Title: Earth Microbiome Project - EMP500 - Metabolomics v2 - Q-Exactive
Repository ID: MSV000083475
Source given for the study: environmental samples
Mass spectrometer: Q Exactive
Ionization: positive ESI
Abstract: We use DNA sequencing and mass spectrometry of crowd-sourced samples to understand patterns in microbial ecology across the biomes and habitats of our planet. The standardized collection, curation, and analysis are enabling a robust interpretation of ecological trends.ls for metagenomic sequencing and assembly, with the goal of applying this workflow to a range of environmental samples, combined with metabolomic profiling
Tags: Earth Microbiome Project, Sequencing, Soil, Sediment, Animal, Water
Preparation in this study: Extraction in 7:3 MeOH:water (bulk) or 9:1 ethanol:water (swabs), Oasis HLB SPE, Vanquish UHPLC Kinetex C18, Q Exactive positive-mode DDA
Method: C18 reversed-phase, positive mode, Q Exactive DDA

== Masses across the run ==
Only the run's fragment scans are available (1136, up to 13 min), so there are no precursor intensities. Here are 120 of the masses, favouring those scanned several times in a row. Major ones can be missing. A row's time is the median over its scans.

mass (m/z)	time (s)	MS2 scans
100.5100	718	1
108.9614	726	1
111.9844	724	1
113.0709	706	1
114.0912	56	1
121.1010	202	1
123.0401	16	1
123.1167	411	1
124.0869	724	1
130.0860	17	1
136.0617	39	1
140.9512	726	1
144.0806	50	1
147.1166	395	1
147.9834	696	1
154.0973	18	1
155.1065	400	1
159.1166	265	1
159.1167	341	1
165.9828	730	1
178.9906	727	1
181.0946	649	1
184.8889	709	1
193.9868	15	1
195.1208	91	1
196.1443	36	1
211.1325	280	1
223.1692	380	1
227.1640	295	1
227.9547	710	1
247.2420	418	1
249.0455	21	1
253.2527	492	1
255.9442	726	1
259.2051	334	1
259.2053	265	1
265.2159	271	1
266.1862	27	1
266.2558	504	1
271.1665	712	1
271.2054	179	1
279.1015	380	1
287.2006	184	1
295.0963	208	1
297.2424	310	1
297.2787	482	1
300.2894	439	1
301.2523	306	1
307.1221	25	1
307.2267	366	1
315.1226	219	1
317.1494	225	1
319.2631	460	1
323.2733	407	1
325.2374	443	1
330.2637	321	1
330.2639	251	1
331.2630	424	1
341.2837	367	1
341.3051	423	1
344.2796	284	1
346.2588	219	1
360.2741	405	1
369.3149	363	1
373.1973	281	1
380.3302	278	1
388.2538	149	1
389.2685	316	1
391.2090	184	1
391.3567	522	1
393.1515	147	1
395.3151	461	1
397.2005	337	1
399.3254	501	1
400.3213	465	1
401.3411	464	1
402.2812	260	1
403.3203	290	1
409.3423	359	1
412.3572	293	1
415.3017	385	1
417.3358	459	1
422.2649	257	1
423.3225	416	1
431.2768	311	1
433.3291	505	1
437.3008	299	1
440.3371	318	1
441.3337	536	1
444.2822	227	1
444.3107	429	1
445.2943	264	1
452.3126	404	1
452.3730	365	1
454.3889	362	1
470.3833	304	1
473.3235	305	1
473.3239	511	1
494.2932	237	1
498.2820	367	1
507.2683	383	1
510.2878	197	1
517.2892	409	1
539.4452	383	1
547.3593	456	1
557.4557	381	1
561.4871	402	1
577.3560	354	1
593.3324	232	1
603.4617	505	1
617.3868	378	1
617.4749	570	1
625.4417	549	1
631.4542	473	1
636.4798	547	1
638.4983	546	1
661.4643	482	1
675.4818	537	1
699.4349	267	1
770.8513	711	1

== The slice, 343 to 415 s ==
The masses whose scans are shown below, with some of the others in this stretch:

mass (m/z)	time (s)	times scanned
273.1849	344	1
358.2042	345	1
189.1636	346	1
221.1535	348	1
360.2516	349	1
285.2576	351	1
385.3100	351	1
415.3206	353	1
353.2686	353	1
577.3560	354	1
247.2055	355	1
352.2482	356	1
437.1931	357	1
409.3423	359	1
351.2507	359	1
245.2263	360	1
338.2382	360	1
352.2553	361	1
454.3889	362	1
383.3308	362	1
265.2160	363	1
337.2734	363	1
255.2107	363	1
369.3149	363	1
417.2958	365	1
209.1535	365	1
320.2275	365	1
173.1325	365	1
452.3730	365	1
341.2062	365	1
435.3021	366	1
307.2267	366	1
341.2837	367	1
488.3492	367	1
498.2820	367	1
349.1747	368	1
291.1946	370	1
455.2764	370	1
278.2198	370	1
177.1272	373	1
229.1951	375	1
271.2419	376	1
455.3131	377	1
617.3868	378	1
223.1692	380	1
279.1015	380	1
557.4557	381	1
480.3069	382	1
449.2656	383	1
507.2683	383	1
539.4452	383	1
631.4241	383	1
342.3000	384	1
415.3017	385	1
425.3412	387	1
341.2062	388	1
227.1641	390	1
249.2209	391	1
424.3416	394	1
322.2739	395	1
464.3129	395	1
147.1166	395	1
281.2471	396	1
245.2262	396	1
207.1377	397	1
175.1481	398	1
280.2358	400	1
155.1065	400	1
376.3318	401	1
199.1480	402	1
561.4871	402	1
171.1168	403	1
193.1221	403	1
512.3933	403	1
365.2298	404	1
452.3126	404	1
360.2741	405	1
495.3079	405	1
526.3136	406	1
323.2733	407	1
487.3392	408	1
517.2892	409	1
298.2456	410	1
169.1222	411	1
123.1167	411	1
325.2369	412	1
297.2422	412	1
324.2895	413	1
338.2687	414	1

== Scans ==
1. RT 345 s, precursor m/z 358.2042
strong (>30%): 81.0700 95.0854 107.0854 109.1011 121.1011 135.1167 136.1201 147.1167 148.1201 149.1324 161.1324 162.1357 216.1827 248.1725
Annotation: Small ions: 161.1324 C12H17+, 149.1324 C11H17+, 147.1167 C11H15+, 135.1167 C10H15+, 109.1011 C8H13+, 107.0854 C8H11+, 95.0854 C7H11+, 81.0700 C6H9+. Formula candidates: C18H32NO4S+ 0.32; C21H29ClN3+ 0.18. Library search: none.

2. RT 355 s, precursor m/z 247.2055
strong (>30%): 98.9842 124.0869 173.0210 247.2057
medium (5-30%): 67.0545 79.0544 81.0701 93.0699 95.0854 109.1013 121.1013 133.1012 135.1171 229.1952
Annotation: Ion formula C17H27O+; adduct and structure open.

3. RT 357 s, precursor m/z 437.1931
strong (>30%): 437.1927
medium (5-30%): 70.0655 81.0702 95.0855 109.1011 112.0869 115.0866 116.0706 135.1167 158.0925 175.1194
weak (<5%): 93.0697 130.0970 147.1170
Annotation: Small ions: 158.0925 C6H12N3O2+, 147.1170 C11H15+, 135.1167 C10H15+, 130.0970 C5H12N3O+, 116.0706 C5H10NO2+, 115.0866 C5H11N2O+, 112.0869 C5H10N3+, 109.1011 C8H13+, 95.0855 C7H11+, 93.0697 C7H9+, 81.0702 C6H9+, 70.0655 C4H8N+. Often a marker: 70.0655 (proline immonium); isomers are possible. Formula candidates: C22H25N6O4+ 0.20. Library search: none.

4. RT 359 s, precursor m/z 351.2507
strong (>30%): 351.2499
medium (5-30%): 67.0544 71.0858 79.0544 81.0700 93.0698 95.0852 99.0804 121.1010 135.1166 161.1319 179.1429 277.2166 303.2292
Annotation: Small ions: 161.1319 C12H17+, 135.1166 C10H15+, 99.0804 C6H11O+, 95.0852 C7H11+, 93.0698 C7H9+, 81.0700 C6H9+, 79.0544 C6H7+, 71.0858 C5H11+, 67.0544 C5H7+. Formula candidates: C19H36NaO4+ 0.12. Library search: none.

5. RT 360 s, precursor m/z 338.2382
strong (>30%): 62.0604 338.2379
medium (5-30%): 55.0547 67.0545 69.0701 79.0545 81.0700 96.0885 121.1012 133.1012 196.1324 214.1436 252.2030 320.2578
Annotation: Tentative composition C18H34NaO4+. The selected precursor is its M+1 isotope peak.

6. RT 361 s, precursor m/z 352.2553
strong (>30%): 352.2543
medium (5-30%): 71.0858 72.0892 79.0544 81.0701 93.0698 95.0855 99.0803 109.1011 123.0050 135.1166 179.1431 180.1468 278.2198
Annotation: Small ions: 135.1166 C10H15+, 109.1011 C8H13+, 99.0803 C6H11O+, 95.0855 C7H11+, 93.0698 C7H9+, 81.0701 C6H9+, 79.0544 C6H7+, 71.0858 C5H11+. Formula: undetermined. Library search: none.

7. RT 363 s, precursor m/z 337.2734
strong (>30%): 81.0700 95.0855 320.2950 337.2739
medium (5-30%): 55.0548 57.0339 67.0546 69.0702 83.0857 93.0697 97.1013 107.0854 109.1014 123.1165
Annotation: Ion formula C21H37O3+; adduct and structure open. (p = 1.00).
Fragment ions:
  55.0548: C4H7+
  57.0339: C3H5O+
  67.0546: C5H7+
  69.0702: C5H9+
  81.0700: C6H9+
  83.0857: C6H11+
  93.0697: C7H9+
  95.0855: C7H11+
  97.1013: C7H13+
  107.0854: C8H11+
  109.1014: C8H13+
  123.1165: C9H15+
  337.2739: C21H37O3+ (precursor)

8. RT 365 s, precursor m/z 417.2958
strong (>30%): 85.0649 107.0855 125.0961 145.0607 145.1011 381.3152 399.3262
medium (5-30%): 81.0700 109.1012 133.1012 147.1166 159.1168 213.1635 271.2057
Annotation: Ion C21H41N2O6+, likely [M+H]+ of C21H40N2O6; structure open. (p = 0.92). Class: Carboxylic acids and derivatives. A better scan would help confirm this.
Fragment ions:
  81.0700: C6H9+
  85.0649: C5H9O+
  107.0855: C8H11+
  109.1012: C8H13+
  125.0961: C8H13O+
  133.1012: C10H13+
  145.0607: C5H9N2O3+
  145.1011: C11H13+
  147.1166: C11H15+
  159.1168: C12H15+
  213.1635: C16H21+
  271.2057: C19H27O+
Ranked candidates for C21H40N2O6 [M+H]+:
  CCCCCCCCCCCCCC(O)CC(=O)NCC(=O)NC(CO)C(=O)O (in silico): 13%
  CC(C)CCCCCCCCCCC(O)CC(=O)NCC(=O)NC(CO)C(=O)O (in silico): 5%
  none of these: 82%

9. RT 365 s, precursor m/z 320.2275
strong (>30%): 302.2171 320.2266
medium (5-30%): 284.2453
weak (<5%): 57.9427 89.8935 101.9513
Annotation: Tentative composition C18H32NaO3+. The selected precursor is its M+1 isotope peak.

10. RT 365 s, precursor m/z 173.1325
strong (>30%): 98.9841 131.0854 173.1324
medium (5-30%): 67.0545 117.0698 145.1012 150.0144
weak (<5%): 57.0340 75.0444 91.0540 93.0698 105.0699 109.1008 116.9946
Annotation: Tentative composition C13H17+.

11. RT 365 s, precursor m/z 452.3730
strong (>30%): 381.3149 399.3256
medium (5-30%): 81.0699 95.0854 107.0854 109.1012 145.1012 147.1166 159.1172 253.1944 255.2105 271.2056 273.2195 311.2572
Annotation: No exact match. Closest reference: trihydroxycholestanoic acid, CC(CCCC(C)C1CCC2C3C(O)CC4CC(O)CCC4(C)C3CC(O)C12C)C(=O)O ([M+NH4]+ 468.3684), shifted by -15.9949 (-O). Formula C27H46O4, [M+NH4]+. Suggests one oxygen fewer (a deoxy form). The link is tentative.
Fragment ions:
  81.0699: C6H9+
  95.0854: C7H11+
  107.0854: C8H11+
  109.1012: C8H13+
  145.1012: C11H13+
  147.1166: C11H15+
  159.1172: C12H15+
  381.3149: C27H41O+
  399.3256: C27H43O2+ (loss of 2 H2O + NH3)

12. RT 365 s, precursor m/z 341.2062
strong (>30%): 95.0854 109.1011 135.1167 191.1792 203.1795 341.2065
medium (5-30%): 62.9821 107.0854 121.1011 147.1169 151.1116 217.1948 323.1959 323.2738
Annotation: Tentative composition C17H29N2O5+. This spectrum alone may not be enough to confirm it. (p = 0.62).
Fragment ions:
  95.0854: C7H11+
  107.0854: C8H11+
  109.1011: C8H13+
  135.1167: C10H15+
  147.1169: C11H15+ (loss of C6H14N2O5)
  151.1116: C10H15O+ (loss of C7H14N2O4)
  191.1792: C14H23+ (loss of C3H6N2O5)
  203.1795: C15H23+ (loss of C2H6N2O5)
  217.1948: C16H25+ (loss of CH4N2O5)
  323.1959: C17H27N2O4+ (loss of H2O)
  341.2065: C17H29N2O5+ (precursor)

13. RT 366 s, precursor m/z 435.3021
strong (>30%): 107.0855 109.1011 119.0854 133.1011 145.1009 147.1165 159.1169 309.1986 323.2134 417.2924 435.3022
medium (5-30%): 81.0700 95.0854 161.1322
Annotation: Tentative composition C28H44KO+. Another ion of the same compound would help confirm this. (p = 0.63).
Fragment ions:
  81.0700: C6H9+
  95.0854: C7H11+
  107.0855: C8H11+
  109.1011: C8H13+
  119.0854: C9H11+
  133.1011: C10H13+
  145.1009: C11H13+
  147.1165: C11H15+
  159.1169: C12H15+
  161.1322: C12H17+
  309.1986: C20H30K+ (loss of C8H14O)
  323.2134: C21H32K+ (loss of C7H12O)
  417.2924: C28H42K+ (loss of H2O)
  435.3022: C28H44KO+ (precursor)

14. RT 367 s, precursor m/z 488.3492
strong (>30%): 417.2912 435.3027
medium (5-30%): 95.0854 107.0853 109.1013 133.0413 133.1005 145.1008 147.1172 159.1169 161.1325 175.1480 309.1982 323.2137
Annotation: Tentative composition C26H51NO5P+. Another ion of the same compound would help confirm this. (p = 0.67).
Fragment ions:
  95.0854: C7H11+
  107.0853: C8H11+
  109.1013: C8H13+
  133.1005: C10H13+
  145.1008: C11H13+
  147.1172: C11H15+
  159.1169: C12H15+
  161.1325: C12H17+
  175.1480: C13H19+
  435.3027: C26H44O3P+ (loss of 2 H2O + NH3)

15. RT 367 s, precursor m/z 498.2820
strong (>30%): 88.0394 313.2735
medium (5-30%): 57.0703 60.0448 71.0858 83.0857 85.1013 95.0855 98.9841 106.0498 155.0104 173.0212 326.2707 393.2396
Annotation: Tentatively the lipid LPS 16:0 (C22H44NO9P, [M+H]+). (p = 0.61).
Fragment ions:
  57.0703: C4H9+
  60.0448: C2H6NO+
  71.0858: C5H11+
  83.0857: C6H11+
  85.1013: C6H13+
  88.0394: C3H6NO2+
  95.0855: C7H11+
  98.9841: H4O4P+
  106.0498: C3H8NO3+
  155.0104: C3H8O5P+
  173.0212: C3H10O6P+
  313.2735: C19H37O3+ (loss of C3H8NO6P)
  393.2396: C19H38O6P+ (loss of C3H7NO3)

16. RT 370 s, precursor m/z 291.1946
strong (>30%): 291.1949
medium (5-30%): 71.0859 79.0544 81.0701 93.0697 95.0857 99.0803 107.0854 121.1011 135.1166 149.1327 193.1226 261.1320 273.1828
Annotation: Ion formula C18H27O3+; adduct and structure open. A better scan would help confirm this. (p = 0.96).
Fragment ions:
  71.0859: C5H11+
  79.0544: C6H7+
  81.0701: C6H9+
  93.0697: C7H9+ (loss of C11H18O3)
  95.0857: C7H11+ (loss of C11H16O3)
  99.0803: C6H11O+ (loss of C12H16O2)
  107.0854: C8H11+ (loss of C10H16O3)
  135.1166: C10H15+ (loss of C8H12O3)
  149.1327: C11H17+ (loss of C7H10O3)
  193.1226: C12H17O2+ (loss of C6H10O)
  291.1949: C18H27O3+ (precursor)
Ranked candidates for C18H28O4 [M+H-H2O]+:
  CCOC(=O)CCCCCCC(O)C=CC1C=CC(=O)C1C: 6%
  none of these: 94%

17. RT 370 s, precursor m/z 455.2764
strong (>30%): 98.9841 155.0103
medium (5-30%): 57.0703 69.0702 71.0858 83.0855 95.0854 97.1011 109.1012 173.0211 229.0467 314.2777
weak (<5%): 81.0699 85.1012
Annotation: Tentatively the lipid LPG O-15:1 (C21H43O8P, [M+H]+). (p = 0.50).
Fragment ions:
  57.0703: C4H9+
  69.0702: C5H9+
  71.0858: C5H11+
  81.0699: C6H9+
  83.0855: C6H11+
  85.1012: C6H13+
  95.0854: C7H11+
  97.1011: C7H13+
  98.9841: H4O4P+
  109.1012: C8H13+
  155.0103: C3H8O5P+
  173.0211: C3H10O6P+
  229.0467: C6H14O7P+

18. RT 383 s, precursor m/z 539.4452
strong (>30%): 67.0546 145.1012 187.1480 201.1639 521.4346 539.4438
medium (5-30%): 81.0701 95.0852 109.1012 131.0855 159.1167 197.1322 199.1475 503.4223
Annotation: Tentative composition C36H59O3+. (p = 0.78).
Fragment ions:
  67.0546: C5H7+
  81.0701: C6H9+
  95.0852: C7H11+
  109.1012: C8H13+
  131.0855: C10H11+
  145.1012: C11H13+
  159.1167: C12H15+
  187.1480: C14H19+
  197.1322: C15H17+
  199.1475: C15H19+
  201.1639: C15H21+
  521.4346: C36H57O2+ (loss of H2O)
  539.4438: C36H59O3+ (precursor)

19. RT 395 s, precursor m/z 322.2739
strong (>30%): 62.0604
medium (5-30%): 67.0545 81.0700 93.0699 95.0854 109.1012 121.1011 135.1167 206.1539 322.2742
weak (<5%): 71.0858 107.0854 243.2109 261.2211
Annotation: Tentatively the lipid NAE 18:3 (C20H35NO2, [M+H]+). (p = 0.97).
Fragment ions:
  62.0604: C2H8NO+
  67.0545: C5H7+
  71.0858: C5H11+
  81.0700: C6H9+
  93.0699: C7H9+
  95.0854: C7H11+
  107.0854: C8H11+
  109.1012: C8H13+
  135.1167: C10H15+ (loss of C10H21NO2)
  206.1539: C13H20NO+ (loss of C7H16O)
  243.2109: C18H27+
  261.2211: C18H29O+ (loss of C2H7NO)
  322.2742: C20H36NO2+ (precursor)

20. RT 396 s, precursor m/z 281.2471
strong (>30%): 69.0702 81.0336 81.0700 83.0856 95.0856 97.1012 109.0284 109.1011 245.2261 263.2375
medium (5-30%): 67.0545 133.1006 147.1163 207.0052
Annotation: Ion formula C18H33O2+; adduct and structure open. (p = 1.00). Class: Fatty Acyls.
Fragment ions:
  67.0545: C5H7+
  69.0702: C5H9+
  81.0336: C5H5O+
  81.0700: C6H9+
  83.0856: C6H11+ (loss of C12H22O2)
  95.0856: C7H11+ (loss of C11H22O2)
  97.1012: C7H13+ (loss of C11H20O2)
  109.1011: C8H13+ (loss of C10H20O2)
  133.1006: C10H13+
  147.1163: C11H15+
  245.2261: C18H29+ (loss of 2 H2O)
  263.2375: C18H31O+ (loss of H2O)

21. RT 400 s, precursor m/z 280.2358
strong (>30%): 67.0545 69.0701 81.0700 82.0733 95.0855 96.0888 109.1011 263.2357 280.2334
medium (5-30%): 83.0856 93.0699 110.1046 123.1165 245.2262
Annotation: Ion formula C18H31O2+; adduct and structure open. (p = 0.91) Class: Fatty Acyls. The selected precursor is its M+1 isotope peak.

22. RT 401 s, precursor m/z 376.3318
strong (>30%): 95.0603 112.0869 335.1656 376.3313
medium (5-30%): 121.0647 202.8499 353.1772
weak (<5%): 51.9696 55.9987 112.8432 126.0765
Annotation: Ion C23H42N3O+, likely [M+H]+ of C23H41N3O; structure open. (p = 0.78).
Fragment ions:
  95.0603: C5H7N2+
  112.0869: C5H10N3+
  121.0647: C8H9O+
  376.3313: C23H42N3O+ (precursor)

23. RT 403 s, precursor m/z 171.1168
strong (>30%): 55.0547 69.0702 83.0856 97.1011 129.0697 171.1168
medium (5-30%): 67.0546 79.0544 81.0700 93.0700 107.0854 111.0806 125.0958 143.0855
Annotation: Tentative composition C13H15+. (p = 0.77).
Fragment ions:
  55.0547: C4H7+ (loss of C9H8)
  67.0546: C5H7+ (loss of C8H8)
  69.0702: C5H9+ (loss of C8H6)
  79.0544: C6H7+ (loss of C7H8)
  81.0700: C6H9+ (loss of C7H6)
  83.0856: C6H11+ (loss of C7H4)
  93.0700: C7H9+ (loss of C6H6)
  107.0854: C8H11+ (loss of C5H4)
  129.0697: C10H9+ (loss of C3H6)
  143.0855: C11H11+ (loss of C2H4)
  171.1168: C13H15+ (precursor)

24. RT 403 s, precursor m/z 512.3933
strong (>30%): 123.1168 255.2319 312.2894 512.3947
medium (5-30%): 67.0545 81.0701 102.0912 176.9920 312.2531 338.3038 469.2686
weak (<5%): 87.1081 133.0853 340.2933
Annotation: Ion C29H54NO6+, likely [M+H]+ of C29H53NO6; structure open. (p = 0.75).
Fragment ions:
  67.0545: C5H7+
  81.0701: C6H9+
  102.0912: C5H12NO+
  123.1168: C9H15+
  255.2319: C16H31O2+
  312.2531: C18H34NO3+
  312.2894: C19H38NO2+
  512.3947: C29H54NO6+ (precursor)
Ranked candidates for C29H53NO6 [M+H]+:
  CCCCCCCCCCCCCC(=O)OCCN1C(C)(C)CC(OC(=O)CCC(=O)O)CC1(C)C (in silico): 17%
  none of these: 83%

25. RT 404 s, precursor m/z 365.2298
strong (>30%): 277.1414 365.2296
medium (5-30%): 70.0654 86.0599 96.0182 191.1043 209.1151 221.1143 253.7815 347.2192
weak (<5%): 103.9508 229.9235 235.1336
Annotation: Neutral losses: H2O to 347.2192. Small ions: 86.0599 C4H8NO+, 70.0654 C4H8N+. Often a marker: 70.0654 (proline immonium); isomers are possible. Formula: undetermined. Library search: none.

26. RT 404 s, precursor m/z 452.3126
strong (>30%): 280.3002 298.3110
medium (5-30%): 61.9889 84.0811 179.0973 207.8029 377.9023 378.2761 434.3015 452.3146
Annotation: Tentatively the lipid LPE O-17:1 (C22H46NO6P, [M+H]+). (p = 0.63).
Fragment ions:
  84.0811: C5H10N+
  280.3002: C19H38N+ (loss of C3H9O6P)
  298.3110: C19H40NO+ (loss of C3H7O5P)
  378.2761: C19H41NO4P+ (loss of C3H6O2)
  434.3015: C22H45NO5P+ (loss of H2O)
  452.3146: C22H47NO6P+ (precursor)

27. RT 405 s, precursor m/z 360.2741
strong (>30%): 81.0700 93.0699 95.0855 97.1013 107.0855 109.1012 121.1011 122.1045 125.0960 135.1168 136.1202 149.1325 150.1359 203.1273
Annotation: Tentative composition C19H38NO5+. (p = 0.90).
Fragment ions:
  81.0700: C6H9+
  93.0699: C7H9+
  95.0855: C7H11+
  97.1013: C7H13+
  107.0855: C8H11+
  109.1012: C8H13+
  125.0960: C8H13O+
  135.1168: C10H15+
  149.1325: C11H17+
  203.1273: C10H19O4+ (loss of C9H19NO)

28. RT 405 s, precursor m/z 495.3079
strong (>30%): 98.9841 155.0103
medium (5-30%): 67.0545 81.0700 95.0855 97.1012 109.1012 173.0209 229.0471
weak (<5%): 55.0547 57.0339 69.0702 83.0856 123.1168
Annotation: Ion C24H48O8P+, likely [M+H]+ of C24H47O8P; structure open. (p = 0.99). Class: Glycerophospholipids.
Fragment ions:
  67.0545: C5H7+
  81.0700: C6H9+
  83.0856: C6H11+
  95.0855: C7H11+
  97.1012: C7H13+
  98.9841: H4O4P+
  109.1012: C8H13+
  155.0103: C3H8O5P+
  173.0209: C3H10O6P+
  229.0471: C6H14O7P+

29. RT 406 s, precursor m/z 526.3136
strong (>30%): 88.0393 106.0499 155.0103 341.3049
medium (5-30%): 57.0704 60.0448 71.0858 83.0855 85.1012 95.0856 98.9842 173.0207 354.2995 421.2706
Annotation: Tentatively the lipid LPS 18:0 (C24H48NO9P, [M+H]+). (p = 0.70).
Fragment ions:
  57.0704: C4H9+
  60.0448: C2H6NO+
  71.0858: C5H11+
  83.0855: C6H11+
  85.1012: C6H13+
  88.0393: C3H6NO2+
  95.0856: C7H11+
  98.9842: H4O4P+
  106.0499: C3H8NO3+
  155.0103: C3H8O5P+
  173.0207: C3H10O6P+
  341.3049: C21H41O3+ (loss of C3H8NO6P)
  354.2995: C21H40NO3+ (loss of C3H9O6P)
  421.2706: C21H42O6P+ (loss of C3H7NO3)

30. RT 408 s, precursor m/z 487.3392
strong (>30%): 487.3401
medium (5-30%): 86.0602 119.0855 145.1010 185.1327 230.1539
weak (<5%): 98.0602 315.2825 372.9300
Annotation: Tentative composition C28H48NaO5+. Another ion of the same compound would help confirm this. (p = 0.77).
Fragment ions:
  119.0855: C9H11+
  145.1010: C11H13+
  185.1327: C14H17+
  487.3401: C28H48NaO5+ (precursor)

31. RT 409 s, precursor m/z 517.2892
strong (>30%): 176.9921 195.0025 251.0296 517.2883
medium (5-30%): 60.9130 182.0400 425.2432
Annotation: Comes out with scan 28, and the two masses fit one molecule, C24H47O8P, as [M+H]+ there and [M+Na]+ here. Tentatively the lipid LPG O-18:2 (C24H47O8P, [M+Na]+). (p = 0.66).
Fragment ions:
  176.9921: C3H7NaO5P+
  195.0025: C3H9NaO6P+
  251.0296: C6H13NaO7P+
  425.2432: C21H39NaO5P+ (loss of C3H8O3)
  517.2883: C24H47NaO8P+ (precursor)

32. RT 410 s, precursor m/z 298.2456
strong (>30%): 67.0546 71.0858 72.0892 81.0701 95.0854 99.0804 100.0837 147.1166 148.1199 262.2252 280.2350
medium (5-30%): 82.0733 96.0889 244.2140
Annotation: Ion formula C18H33O3+; adduct and structure open. The selected precursor is its M+1 isotope peak. (p = 0.98)

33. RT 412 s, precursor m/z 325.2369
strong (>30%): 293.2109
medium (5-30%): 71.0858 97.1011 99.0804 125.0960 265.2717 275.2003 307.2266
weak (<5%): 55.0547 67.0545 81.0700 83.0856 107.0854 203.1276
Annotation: Tentatively the lipid FA 18:3;O2 methyl ester (C19H32O4, [M+H]+). (p = 0.66).
Fragment ions:
  71.0858: C5H11+
  97.1011: C7H13+
  99.0804: C6H11O+
  107.0854: C8H11+
  125.0960: C8H13O+
  275.2003: C18H27O2+
  293.2109: C18H29O3+ (loss of CH4O)
  307.2266: C19H31O3+ (loss of H2O)

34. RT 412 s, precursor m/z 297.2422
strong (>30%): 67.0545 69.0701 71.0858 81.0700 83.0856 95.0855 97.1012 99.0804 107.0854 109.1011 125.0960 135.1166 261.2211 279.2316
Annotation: Tentatively the lipid FA 18:1;O2 (C18H34O4, [M+H-H2O]+). (p = 0.54).
Fragment ions:
  67.0545: C5H7+
  69.0701: C5H9+
  71.0858: C5H11+
  81.0700: C6H9+
  83.0856: C6H11+
  95.0855: C7H11+
  97.1012: C7H13+
  99.0804: C6H11O+ (loss of C12H22O2)
  107.0854: C8H11+ (loss of C10H22O3)
  109.1011: C8H13+ (loss of C10H20O3)
  125.0960: C8H13O+ (loss of C10H20O2)
  135.1166: C10H15+ (loss of C8H18O3)
  261.2211: C18H29O+ (loss of 2 H2O)
  279.2316: C18H31O2+ (loss of H2O)

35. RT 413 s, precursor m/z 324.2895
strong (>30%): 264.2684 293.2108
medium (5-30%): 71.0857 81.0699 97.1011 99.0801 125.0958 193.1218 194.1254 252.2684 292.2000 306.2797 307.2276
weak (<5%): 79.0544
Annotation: Probably Cer 20:1;O2, C20H39NO3, as [M+H-H2O]+. (p = 0.77).
Fragment ions:
  71.0857: C5H11+
  79.0544: C6H7+
  81.0699: C6H9+
  97.1011: C7H13+
  99.0801: C6H11O+
  125.0958: C8H13O+ (loss of C12H25NO)
  252.2684: C17H34N+ (loss of C3H4O2)
  264.2684: C18H34N+ (loss of C2H4O2)
  306.2797: C20H36NO+ (loss of H2O)

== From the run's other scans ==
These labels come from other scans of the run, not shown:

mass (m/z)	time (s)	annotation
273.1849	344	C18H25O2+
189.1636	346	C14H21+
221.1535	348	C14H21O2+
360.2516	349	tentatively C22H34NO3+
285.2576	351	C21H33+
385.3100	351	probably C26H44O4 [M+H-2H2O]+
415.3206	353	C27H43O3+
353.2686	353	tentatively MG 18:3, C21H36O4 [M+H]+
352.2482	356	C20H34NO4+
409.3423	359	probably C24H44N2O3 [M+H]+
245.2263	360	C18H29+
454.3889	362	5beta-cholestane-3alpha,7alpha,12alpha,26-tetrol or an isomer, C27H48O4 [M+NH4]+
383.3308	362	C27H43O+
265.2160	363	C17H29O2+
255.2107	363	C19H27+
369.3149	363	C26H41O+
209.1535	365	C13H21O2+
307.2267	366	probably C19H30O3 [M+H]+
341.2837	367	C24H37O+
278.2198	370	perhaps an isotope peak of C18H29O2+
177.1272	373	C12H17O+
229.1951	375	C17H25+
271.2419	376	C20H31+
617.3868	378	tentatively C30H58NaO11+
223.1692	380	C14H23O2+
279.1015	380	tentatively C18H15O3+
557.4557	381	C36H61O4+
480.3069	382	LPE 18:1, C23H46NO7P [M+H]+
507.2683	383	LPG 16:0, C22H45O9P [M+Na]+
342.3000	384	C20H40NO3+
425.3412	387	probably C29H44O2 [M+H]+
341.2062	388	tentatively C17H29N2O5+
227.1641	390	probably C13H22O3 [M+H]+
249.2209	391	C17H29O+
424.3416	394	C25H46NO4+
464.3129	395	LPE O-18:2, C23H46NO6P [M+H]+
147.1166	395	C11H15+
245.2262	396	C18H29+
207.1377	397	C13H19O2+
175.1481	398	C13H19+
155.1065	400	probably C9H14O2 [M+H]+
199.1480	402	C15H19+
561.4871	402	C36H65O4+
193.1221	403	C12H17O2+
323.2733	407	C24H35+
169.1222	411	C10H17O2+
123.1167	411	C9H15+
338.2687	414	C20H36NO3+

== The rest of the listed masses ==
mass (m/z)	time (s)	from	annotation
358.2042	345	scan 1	unlabelled
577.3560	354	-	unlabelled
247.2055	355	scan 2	probably C17H27O+
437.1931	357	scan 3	unlabelled
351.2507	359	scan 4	unlabelled
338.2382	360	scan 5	perhaps an isotope peak of C18H34NaO4+
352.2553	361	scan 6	unlabelled
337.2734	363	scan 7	C21H37O3+
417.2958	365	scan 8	probably C21H40N2O6 [M+H]+
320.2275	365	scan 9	perhaps an isotope peak of C18H32NaO3+
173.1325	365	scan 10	tentatively C13H17+
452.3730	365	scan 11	probably C27H46O4 [M+NH4]+
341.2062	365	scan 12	tentatively C17H29N2O5+
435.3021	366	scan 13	tentatively C28H44KO+
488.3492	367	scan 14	tentatively C26H51NO5P+
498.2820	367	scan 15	tentatively LPS 16:0, C22H44NO9P [M+H]+
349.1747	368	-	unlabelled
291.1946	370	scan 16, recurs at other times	probably C18H27O3+ (perhaps background, or a peak's tail)
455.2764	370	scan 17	tentatively LPG O-15:1, C21H43O8P [M+H]+
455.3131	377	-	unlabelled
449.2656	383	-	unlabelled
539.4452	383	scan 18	tentatively C36H59O3+
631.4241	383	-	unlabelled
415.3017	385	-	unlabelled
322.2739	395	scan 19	tentatively NAE 18:3, C20H35NO2 [M+H]+
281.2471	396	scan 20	C18H33O2+
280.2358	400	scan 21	perhaps an isotope peak of C18H31O2+
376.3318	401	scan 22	probably C23H41N3O [M+H]+
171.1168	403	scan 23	tentatively C13H15+
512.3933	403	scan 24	probably C29H53NO6 [M+H]+
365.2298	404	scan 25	unlabelled
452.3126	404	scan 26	tentatively LPE O-17:1, C22H46NO6P [M+H]+
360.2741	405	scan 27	tentatively C19H38NO5+
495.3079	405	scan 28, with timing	probably [M+H]+ of the molecule that gives 517.2892 (tentatively LPG O-18:2)
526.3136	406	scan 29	tentatively LPS 18:0, C24H48NO9P [M+H]+
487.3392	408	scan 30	tentatively C28H48NaO5+
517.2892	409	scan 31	tentatively LPG O-18:2, C24H47O8P [M+Na]+
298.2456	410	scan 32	perhaps an isotope peak of C18H33O3+
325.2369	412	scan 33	tentatively FA 18:3;O2 methyl ester, C19H32O4 [M+H]+
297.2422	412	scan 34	tentatively FA 18:1;O2, C18H34O4 [M+H-H2O]+
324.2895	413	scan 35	likely Cer 20:1;O2, C20H39NO3 [M+H-H2O]+

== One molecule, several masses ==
- At 409 s, 2 masses probably come from one molecule, tentatively LPG O-18:2 (C24H47O8P): 517.2892 [M+Na]+ and 495.3079 [M+H]+.